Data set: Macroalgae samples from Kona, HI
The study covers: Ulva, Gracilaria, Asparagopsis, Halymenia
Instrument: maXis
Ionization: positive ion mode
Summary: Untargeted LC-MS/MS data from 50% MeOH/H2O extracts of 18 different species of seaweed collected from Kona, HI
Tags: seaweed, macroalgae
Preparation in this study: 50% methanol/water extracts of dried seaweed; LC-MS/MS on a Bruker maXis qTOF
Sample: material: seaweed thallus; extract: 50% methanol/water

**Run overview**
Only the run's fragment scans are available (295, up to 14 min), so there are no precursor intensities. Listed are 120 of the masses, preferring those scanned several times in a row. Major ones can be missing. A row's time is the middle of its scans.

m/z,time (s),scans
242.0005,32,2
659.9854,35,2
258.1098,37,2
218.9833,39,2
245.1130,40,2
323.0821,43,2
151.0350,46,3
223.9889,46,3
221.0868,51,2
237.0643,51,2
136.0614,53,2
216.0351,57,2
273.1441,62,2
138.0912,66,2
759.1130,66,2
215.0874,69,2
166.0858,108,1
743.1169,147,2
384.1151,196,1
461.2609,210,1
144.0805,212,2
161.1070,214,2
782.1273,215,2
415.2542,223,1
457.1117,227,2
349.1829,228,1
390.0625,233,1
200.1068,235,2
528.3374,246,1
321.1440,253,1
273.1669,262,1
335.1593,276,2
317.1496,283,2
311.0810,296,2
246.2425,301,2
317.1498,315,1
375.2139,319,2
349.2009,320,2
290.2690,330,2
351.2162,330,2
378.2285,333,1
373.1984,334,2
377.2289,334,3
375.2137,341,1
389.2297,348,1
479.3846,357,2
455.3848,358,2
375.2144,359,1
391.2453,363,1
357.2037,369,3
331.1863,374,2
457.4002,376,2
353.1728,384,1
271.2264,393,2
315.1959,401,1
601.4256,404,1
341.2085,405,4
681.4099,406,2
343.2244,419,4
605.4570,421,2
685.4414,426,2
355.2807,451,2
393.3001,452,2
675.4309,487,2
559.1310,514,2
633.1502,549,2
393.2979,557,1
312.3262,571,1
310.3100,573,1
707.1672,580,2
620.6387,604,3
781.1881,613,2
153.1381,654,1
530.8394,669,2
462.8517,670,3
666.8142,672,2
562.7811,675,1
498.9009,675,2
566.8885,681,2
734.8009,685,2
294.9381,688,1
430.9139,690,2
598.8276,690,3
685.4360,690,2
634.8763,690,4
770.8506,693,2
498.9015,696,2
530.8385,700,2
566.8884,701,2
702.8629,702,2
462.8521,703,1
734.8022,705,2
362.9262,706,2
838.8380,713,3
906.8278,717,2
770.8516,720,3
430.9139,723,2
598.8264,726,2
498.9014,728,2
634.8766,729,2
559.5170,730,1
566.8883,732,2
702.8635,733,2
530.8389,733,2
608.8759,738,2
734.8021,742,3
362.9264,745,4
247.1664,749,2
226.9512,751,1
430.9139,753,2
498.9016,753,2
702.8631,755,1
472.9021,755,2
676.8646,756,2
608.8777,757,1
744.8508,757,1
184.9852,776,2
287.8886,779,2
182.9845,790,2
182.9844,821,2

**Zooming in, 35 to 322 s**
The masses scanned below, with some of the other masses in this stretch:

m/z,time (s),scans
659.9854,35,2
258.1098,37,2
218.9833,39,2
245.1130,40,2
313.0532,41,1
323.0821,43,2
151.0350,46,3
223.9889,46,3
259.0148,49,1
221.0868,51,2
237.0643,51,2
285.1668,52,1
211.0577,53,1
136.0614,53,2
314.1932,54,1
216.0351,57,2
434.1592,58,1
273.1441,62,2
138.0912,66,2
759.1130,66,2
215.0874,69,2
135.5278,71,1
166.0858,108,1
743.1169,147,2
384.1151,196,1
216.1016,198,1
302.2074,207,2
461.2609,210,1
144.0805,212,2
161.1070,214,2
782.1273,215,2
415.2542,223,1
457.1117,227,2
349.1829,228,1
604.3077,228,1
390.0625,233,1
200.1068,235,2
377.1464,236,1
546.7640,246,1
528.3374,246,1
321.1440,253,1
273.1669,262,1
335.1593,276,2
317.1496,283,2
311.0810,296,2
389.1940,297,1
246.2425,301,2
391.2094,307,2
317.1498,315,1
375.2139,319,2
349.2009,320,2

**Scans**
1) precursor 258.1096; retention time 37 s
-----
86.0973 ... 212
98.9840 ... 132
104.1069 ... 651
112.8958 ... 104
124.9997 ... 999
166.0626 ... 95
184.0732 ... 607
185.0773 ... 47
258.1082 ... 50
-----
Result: [M+H]+, C8H20NO6P, C[N+](C)(C)CCOP(=O)([O-])OCC(O)CO, Glycero-3-phosphocholine [level 2].
Annotated peaks: m/z 98.9840 H4O4P+; m/z 104.1069 C5H14NO+ choline; m/z 124.9997 C2H6O4P+; m/z 166.0626 C5H13NO3P+ (piece *P(=O)([O-])OCC[N+](C)(C)C); m/z 184.0732 C5H15NO4P+ phosphocholine head group; m/z 258.1082 precursor

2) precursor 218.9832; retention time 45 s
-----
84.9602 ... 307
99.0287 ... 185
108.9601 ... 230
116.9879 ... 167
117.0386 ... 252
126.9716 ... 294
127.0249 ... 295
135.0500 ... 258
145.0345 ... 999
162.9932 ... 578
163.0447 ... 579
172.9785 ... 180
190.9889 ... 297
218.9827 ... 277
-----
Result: Likely inorganic or metal-containing ion. This scan alone may not settle the call.

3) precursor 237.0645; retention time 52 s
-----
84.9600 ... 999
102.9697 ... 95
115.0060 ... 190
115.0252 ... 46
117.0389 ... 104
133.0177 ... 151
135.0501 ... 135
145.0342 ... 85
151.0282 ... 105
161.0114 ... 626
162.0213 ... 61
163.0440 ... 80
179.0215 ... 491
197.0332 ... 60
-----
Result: Reads as calcium adduct ion (CaC7H17O6+).

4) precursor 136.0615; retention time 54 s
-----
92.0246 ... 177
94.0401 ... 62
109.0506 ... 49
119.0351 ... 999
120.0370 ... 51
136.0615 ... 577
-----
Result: [M+H]+ of Adenine (C5H5N5); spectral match. n1cnc2[nH]cnc2c1N.
Annotated peaks: m/z 92.0246 C4H2N3+; m/z 94.0401 C4H4N3+; m/z 109.0506 C4H5N4+; m/z 119.0351 C5H3N4+; m/z 136.0615 precursor

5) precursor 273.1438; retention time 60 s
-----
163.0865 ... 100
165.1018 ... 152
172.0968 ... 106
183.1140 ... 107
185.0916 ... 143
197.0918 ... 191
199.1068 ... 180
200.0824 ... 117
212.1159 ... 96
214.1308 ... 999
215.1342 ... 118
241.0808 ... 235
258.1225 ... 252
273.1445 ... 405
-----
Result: [M+H]+ of C12H20N2O5; best candidate, uncertain: CCNC1=C(OC)C(=NCC(=O)O)CC(O)(CO)C1. Likely class: Carboxylic acids and derivatives.
Chance of each structure for C12H20N2O5 [M+H]+: CCNC1=C(OC)C(=NCC(=O)O)CC(O)(CO)C1: 0.52; not listed: 0.48
Annotated peaks: m/z 163.0865 C9H11N2O+; m/z 165.1018 C9H13N2O+; m/z 172.0968 C8H14NO3+; m/z 185.0916 C8H13N2O3+; m/z 197.0918 C9H13N2O3+; m/z 199.1068 C9H15N2O3+; m/z 273.1445 precursor

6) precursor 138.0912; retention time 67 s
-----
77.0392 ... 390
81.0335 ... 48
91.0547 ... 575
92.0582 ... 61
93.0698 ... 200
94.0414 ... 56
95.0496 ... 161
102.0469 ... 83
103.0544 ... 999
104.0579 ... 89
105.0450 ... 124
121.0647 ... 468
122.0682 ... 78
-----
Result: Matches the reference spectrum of Tyramine. Formula C8H11NO, ion [M+H]+, structure NCCc1ccc(O)cc1. Compound class: Benzenoids > Benzene and substituted derivatives.
Annotated peaks: m/z 77.0392 C6H5+ phenyl; m/z 91.0547 C7H7+ benzyl/tropylium; m/z 93.0698 C7H9+; m/z 95.0496 C6H7O+; m/z 103.0544 C8H7+; m/z 121.0647 C8H9O+

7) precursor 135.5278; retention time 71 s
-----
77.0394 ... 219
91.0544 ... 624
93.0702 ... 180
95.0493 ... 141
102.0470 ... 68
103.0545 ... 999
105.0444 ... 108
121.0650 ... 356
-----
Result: Not annotated.

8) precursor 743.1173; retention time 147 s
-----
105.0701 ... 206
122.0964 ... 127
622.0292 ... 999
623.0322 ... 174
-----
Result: Low-mass fragments fit 122.0964 C8H12N+, 105.0701 C8H9+.

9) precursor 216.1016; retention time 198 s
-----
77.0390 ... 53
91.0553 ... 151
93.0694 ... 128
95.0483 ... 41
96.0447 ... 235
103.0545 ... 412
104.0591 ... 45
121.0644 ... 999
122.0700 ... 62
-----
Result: C13H14NO2+; most likely C13H13NO2 as [M+H]+. No structure assigned.
Annotated peaks: m/z 77.0390 C6H5+; m/z 93.0694 C7H9+; m/z 95.0483 C6H7O+; m/z 96.0447 C5H6NO+; m/z 103.0545 C8H7+; m/z 121.0644 C8H9O+

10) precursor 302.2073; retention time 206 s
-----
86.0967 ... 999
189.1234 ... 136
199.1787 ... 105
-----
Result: C14H28N3O4+; most likely C14H27N3O4 as [M+H]+. No structure assigned.
Annotated peaks: m/z 86.0967 C5H12N+; m/z 189.1234 C8H17N2O3+

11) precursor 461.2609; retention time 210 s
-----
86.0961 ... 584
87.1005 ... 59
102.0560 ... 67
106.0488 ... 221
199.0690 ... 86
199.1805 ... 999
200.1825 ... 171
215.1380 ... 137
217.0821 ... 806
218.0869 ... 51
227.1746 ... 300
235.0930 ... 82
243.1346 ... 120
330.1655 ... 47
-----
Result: C20H37N4O8+; most likely C20H36N4O8 as [M+H]+. No structure assigned. Likely class: Polypeptides.
Annotated peaks: m/z 86.0961 C5H12N+; m/z 106.0488 C3H8NO3+; m/z 199.1805 C11H23N2O+; m/z 215.1380 C10H19N2O3+; m/z 217.0821 C8H13N2O5+; m/z 227.1746 C12H23N2O2+; m/z 235.0930 C8H15N2O6+; m/z 243.1346 C11H19N2O4+; m/z 330.1655 C14H24N3O6+

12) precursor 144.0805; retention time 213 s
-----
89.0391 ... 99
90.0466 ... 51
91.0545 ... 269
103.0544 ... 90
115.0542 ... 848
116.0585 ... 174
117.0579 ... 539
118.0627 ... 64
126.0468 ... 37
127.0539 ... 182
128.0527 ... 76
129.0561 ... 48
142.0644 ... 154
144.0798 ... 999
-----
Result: Composition C10H10N+; not identified further. Likely class: Indoles and derivatives.
Annotated peaks: m/z 89.0391 C7H5+; m/z 91.0545 C7H7+; m/z 103.0544 C8H7+; m/z 115.0542 C9H7+; m/z 117.0579 C8H7N+•; m/z 127.0539 C10H7+; m/z 144.0798 precursor

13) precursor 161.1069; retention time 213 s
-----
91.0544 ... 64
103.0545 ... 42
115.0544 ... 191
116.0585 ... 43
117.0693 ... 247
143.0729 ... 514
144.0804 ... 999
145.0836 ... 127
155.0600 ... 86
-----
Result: Composition C10H13N2+; not identified further. Likely class: Indoles and derivatives.
Annotated peaks: m/z 91.0544 C7H7+; m/z 103.0545 C8H7+; m/z 115.0544 C9H7+; m/z 117.0693 C9H9+; m/z 143.0729 C10H9N+•; m/z 144.0804 C10H10N+

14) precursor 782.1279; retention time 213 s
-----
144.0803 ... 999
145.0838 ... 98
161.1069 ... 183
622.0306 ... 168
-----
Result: Low-mass fragments fit 161.1069 C10H13N2+, 144.0803 C10H10N+.

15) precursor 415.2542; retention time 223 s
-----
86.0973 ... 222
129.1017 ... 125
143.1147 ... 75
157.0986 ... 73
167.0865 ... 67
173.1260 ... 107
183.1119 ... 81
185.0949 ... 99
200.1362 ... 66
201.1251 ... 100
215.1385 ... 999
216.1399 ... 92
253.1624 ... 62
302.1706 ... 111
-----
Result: C19H35N4O6+; most likely C19H34N4O6 as [M+H]+. No structure assigned. Likely class: Polypeptides.
Chance of each structure for C19H34N4O6 [M+H]+: CC(C)C(NC(=O)C1CCCN1C(=O)C(NC(=O)C(N)C(C)O)C(C)C)C(=O)O (in silico): 0.04; CCC(C)C(NC(=O)C(N)CO)C(=O)N1CCCC1C(=O)NC(C(=O)O)C(C)C (in silico): 0.04; CC(C)CC(NC(=O)C(N)CO)C(=O)N1CCCC1C(=O)NC(C(=O)O)C(C)C (in silico): 0.03; not listed: 0.89
Annotated peaks: m/z 86.0973 C5H12N+; m/z 129.1017 C6H13N2O+; m/z 183.1119 C9H15N2O2+; m/z 215.1385 C10H19N2O3+; m/z 302.1706 C13H24N3O5+

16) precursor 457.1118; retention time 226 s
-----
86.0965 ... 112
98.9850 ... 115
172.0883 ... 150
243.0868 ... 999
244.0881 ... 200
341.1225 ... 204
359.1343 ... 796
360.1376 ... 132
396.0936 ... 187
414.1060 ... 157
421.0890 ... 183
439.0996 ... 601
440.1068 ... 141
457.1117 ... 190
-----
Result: [M+H]+ of C17H21N4O9P. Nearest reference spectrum flavin mononucleotide, Cc1cc2nc3c(=O)[nH]c(=O)nc-3n(CC(O)C(O)C(O)COP(=O)(O)O)c2cc1C; the fit is partial, so an isomer is as likely.
Annotated peaks: m/z 359.1343 C17H19N4O5+; m/z 396.0936 C16H19N3O7P+; m/z 414.1060 C16H21N3O8P+; m/z 421.0890 C17H18N4O7P+; m/z 439.0996 C17H20N4O8P+; m/z 440.1068 C17H21N4O8P+•; m/z 457.1117 precursor

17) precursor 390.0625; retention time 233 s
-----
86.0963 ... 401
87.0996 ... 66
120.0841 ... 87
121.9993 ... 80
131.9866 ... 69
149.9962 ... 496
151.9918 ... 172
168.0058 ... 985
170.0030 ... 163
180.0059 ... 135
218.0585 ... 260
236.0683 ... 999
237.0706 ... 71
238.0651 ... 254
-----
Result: Low-mass fragments fit 86.0963 C5H12N+.

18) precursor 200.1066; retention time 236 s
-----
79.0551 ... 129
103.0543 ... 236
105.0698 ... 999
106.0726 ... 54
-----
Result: Composition C13H14NO+; not identified further.
Annotated peaks: m/z 79.0551 C6H7+; m/z 103.0543 C8H7+; m/z 105.0698 C8H9+

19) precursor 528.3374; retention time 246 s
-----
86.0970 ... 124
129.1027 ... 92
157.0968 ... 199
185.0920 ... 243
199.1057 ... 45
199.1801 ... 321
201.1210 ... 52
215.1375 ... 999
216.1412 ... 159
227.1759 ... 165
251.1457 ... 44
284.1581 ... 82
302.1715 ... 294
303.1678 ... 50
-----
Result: Low-mass fragments fit 129.1027 C6H13N2O+, 86.0970 C5H12N+.

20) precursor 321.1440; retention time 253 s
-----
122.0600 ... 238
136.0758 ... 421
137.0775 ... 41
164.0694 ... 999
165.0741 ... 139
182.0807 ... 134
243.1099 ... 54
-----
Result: Composition C16H21N2O5+; not identified further.

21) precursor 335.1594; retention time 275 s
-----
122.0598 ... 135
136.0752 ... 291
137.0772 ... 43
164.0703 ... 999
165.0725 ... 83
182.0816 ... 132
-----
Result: Tentative composition C17H23N2O5+. Another ion of the same compound would help confirm this.
Annotated peaks: m/z 122.0598 C7H8NO+; m/z 136.0752 C8H10NO+; m/z 164.0703 C9H10NO2+; m/z 182.0816 C9H12NO3+

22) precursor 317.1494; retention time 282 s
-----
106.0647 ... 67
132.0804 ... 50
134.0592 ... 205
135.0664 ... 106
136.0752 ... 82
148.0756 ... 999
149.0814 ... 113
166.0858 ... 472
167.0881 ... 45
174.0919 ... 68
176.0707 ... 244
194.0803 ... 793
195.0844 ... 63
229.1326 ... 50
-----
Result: C17H21N2O4+; most likely C17H20N2O4 as [M+H]+. No structure assigned.
Chance of each structure for C17H20N2O4 [M+H]+: Cc1c(C=O)[nH]c(Cc2[nH]c(C=O)c(C)c2CCC(=O)O)c1C (in silico): 0.13; Cc1c(C=O)[nH]c(Cc2[nH]c(C=O)c(CCC(=O)O)c2C)c1C (in silico): 0.03; not listed: 0.84
Annotated peaks: m/z 106.0647 C7H8N+; m/z 132.0804 C9H10N+; m/z 134.0592 C8H8NO+; m/z 136.0752 C8H10NO+; m/z 148.0756 C9H10NO+; m/z 166.0858 C9H12NO2+; m/z 174.0919 C11H12NO+; m/z 176.0707 C10H10NO2+; m/z 194.0803 C10H12NO3+; m/z 229.1326 C14H17N2O+

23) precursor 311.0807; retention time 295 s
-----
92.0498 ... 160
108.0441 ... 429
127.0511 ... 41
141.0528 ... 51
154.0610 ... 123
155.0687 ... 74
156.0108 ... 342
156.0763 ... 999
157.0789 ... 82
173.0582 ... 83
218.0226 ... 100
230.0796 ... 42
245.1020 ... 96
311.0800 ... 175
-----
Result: [M+H]+ of C12H14N4O4S, probably Sulfadimethoxine, COc1cc(NS(=O)(=O)c2ccc(N)cc2)nc(OC)n1. Likely class: Benzene and substituted derivatives.
Chance of each structure for C12H14N4O4S [M+H]+: Sulfadimethoxine, COc1cc(NS(=O)(=O)c2ccc(N)cc2)nc(OC)n1: 0.79; sulphamoprine, COc1cc(OC)nc(NS(=O)(=O)c2ccc(N)cc2)n1: 0.09; Sulfadoxine, COc1ncnc(NS(=O)(=O)c2ccc(N)cc2)c1OC: 0.05; not listed: 0.07
Annotated peaks: m/z 92.0498 C6H6N+ (piece *c1ccc(N)cc1); m/z 108.0441 C6H6NO+; m/z 154.0610 C6H8N3O2+ (piece *Nc1cc(OC)nc(OC)n1); m/z 156.0108 C6H6NO2S+ (piece *S(=O)(=O)c1ccc(N)cc1); m/z 156.0763 C6H10N3O2+ (piece *Nc1cc(OC)nc(OC)n1); m/z 218.0226 C6H8N3O4S+ (piece *S(=O)(=O)Nc1cc(OC)nc(OC)n1); m/z 245.1020 C12H13N4O2+; m/z 311.0800 precursor

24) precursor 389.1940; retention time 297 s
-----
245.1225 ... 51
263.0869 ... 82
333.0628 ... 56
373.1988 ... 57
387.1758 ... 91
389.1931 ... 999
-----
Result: Tentative composition C20H30NaO6+.

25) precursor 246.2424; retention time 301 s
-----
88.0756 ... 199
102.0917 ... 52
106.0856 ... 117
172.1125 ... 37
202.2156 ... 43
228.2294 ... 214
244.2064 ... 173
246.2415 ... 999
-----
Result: Composition C14H32NO2+; not identified further.

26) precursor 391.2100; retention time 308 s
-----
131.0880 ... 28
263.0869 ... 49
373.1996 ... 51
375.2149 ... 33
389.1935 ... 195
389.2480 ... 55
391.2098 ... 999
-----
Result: C20H32NaO6+; most likely C20H32O6 as [M+Na]+. No structure assigned.

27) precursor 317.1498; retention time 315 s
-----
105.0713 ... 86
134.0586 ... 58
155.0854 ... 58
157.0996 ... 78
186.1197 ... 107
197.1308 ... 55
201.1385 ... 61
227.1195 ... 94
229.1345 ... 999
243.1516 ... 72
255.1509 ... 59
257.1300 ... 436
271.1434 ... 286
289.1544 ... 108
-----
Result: Neutral losses: CO to 289.1544, CH2O2 to 271.1434. Low-mass fragments fit 155.0854 C12H11+.

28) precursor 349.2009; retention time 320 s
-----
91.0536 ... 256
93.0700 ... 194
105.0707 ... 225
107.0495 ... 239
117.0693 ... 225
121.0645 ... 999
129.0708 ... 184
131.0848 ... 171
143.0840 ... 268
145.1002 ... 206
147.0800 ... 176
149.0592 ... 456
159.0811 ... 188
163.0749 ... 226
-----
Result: Composition C20H29O5+; not identified further.
Annotated peaks: m/z 91.0536 C7H7+; m/z 93.0700 C7H9+; m/z 105.0707 C8H9+; m/z 107.0495 C7H7O+; m/z 117.0693 C9H9+; m/z 121.0645 C8H9O+; m/z 131.0848 C10H11+; m/z 145.1002 C11H13+; m/z 147.0800 C10H11O+; m/z 149.0592 C9H9O2+; m/z 159.0811 C11H11O+; m/z 163.0749 C10H11O2+

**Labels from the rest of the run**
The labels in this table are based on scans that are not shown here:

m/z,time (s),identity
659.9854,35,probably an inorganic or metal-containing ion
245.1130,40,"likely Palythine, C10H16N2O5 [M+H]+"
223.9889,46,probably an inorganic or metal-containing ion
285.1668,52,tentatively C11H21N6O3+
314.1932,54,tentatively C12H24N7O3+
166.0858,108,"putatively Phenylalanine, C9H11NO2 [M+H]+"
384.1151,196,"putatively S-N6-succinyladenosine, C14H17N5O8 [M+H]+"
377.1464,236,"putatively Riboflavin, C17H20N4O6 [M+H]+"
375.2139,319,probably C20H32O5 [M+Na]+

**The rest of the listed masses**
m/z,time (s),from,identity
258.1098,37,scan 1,"putatively Glycero-3-phosphocholine, C8H20NO6P [M+H]+"
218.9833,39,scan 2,probably an inorganic or metal-containing ion
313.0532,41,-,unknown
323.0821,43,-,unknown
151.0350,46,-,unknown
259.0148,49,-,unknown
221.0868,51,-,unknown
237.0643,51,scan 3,probably a calcium adduct ion
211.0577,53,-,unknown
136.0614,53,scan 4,"putatively Adenine, C5H5N5 [M+H]+"
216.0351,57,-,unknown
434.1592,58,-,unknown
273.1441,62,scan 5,"tentatively CCNC1=C(OC)C(=NCC(=O)O)CC(O)(CO)C1, C12H20N2O5 [M+H]+"
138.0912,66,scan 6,"putatively Tyramine, C8H11NO [M+H]+"
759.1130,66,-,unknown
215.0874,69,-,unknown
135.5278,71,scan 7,unknown
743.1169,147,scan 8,unknown
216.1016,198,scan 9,probably C13H13NO2 [M+H]+
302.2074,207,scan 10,probably C14H27N3O4 [M+H]+
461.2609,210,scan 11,probably C20H36N4O8 [M+H]+
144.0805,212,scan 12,C10H10N+
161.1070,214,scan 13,C10H13N2+
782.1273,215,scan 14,unknown
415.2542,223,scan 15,probably C19H34N4O6 [M+H]+
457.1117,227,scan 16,"tentatively flavin mononucleotide or an isomer, C17H21N4O9P [M+H]+"
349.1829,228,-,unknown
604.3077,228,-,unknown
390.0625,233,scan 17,unknown
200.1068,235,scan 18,C13H14NO+
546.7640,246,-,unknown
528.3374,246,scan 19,unknown
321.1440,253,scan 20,probably C16H21N2O5+
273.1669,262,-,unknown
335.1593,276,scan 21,tentatively C17H23N2O5+
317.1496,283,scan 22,probably C17H20N2O4 [M+H]+
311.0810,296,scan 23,"likely Sulfadimethoxine, C12H14N4O4S [M+H]+, often an added standard"
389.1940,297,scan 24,tentatively C20H30NaO6+
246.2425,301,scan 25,probably C14H32NO2+
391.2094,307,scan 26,probably C20H32O6 [M+Na]+
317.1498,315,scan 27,unknown
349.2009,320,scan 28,C20H29O5+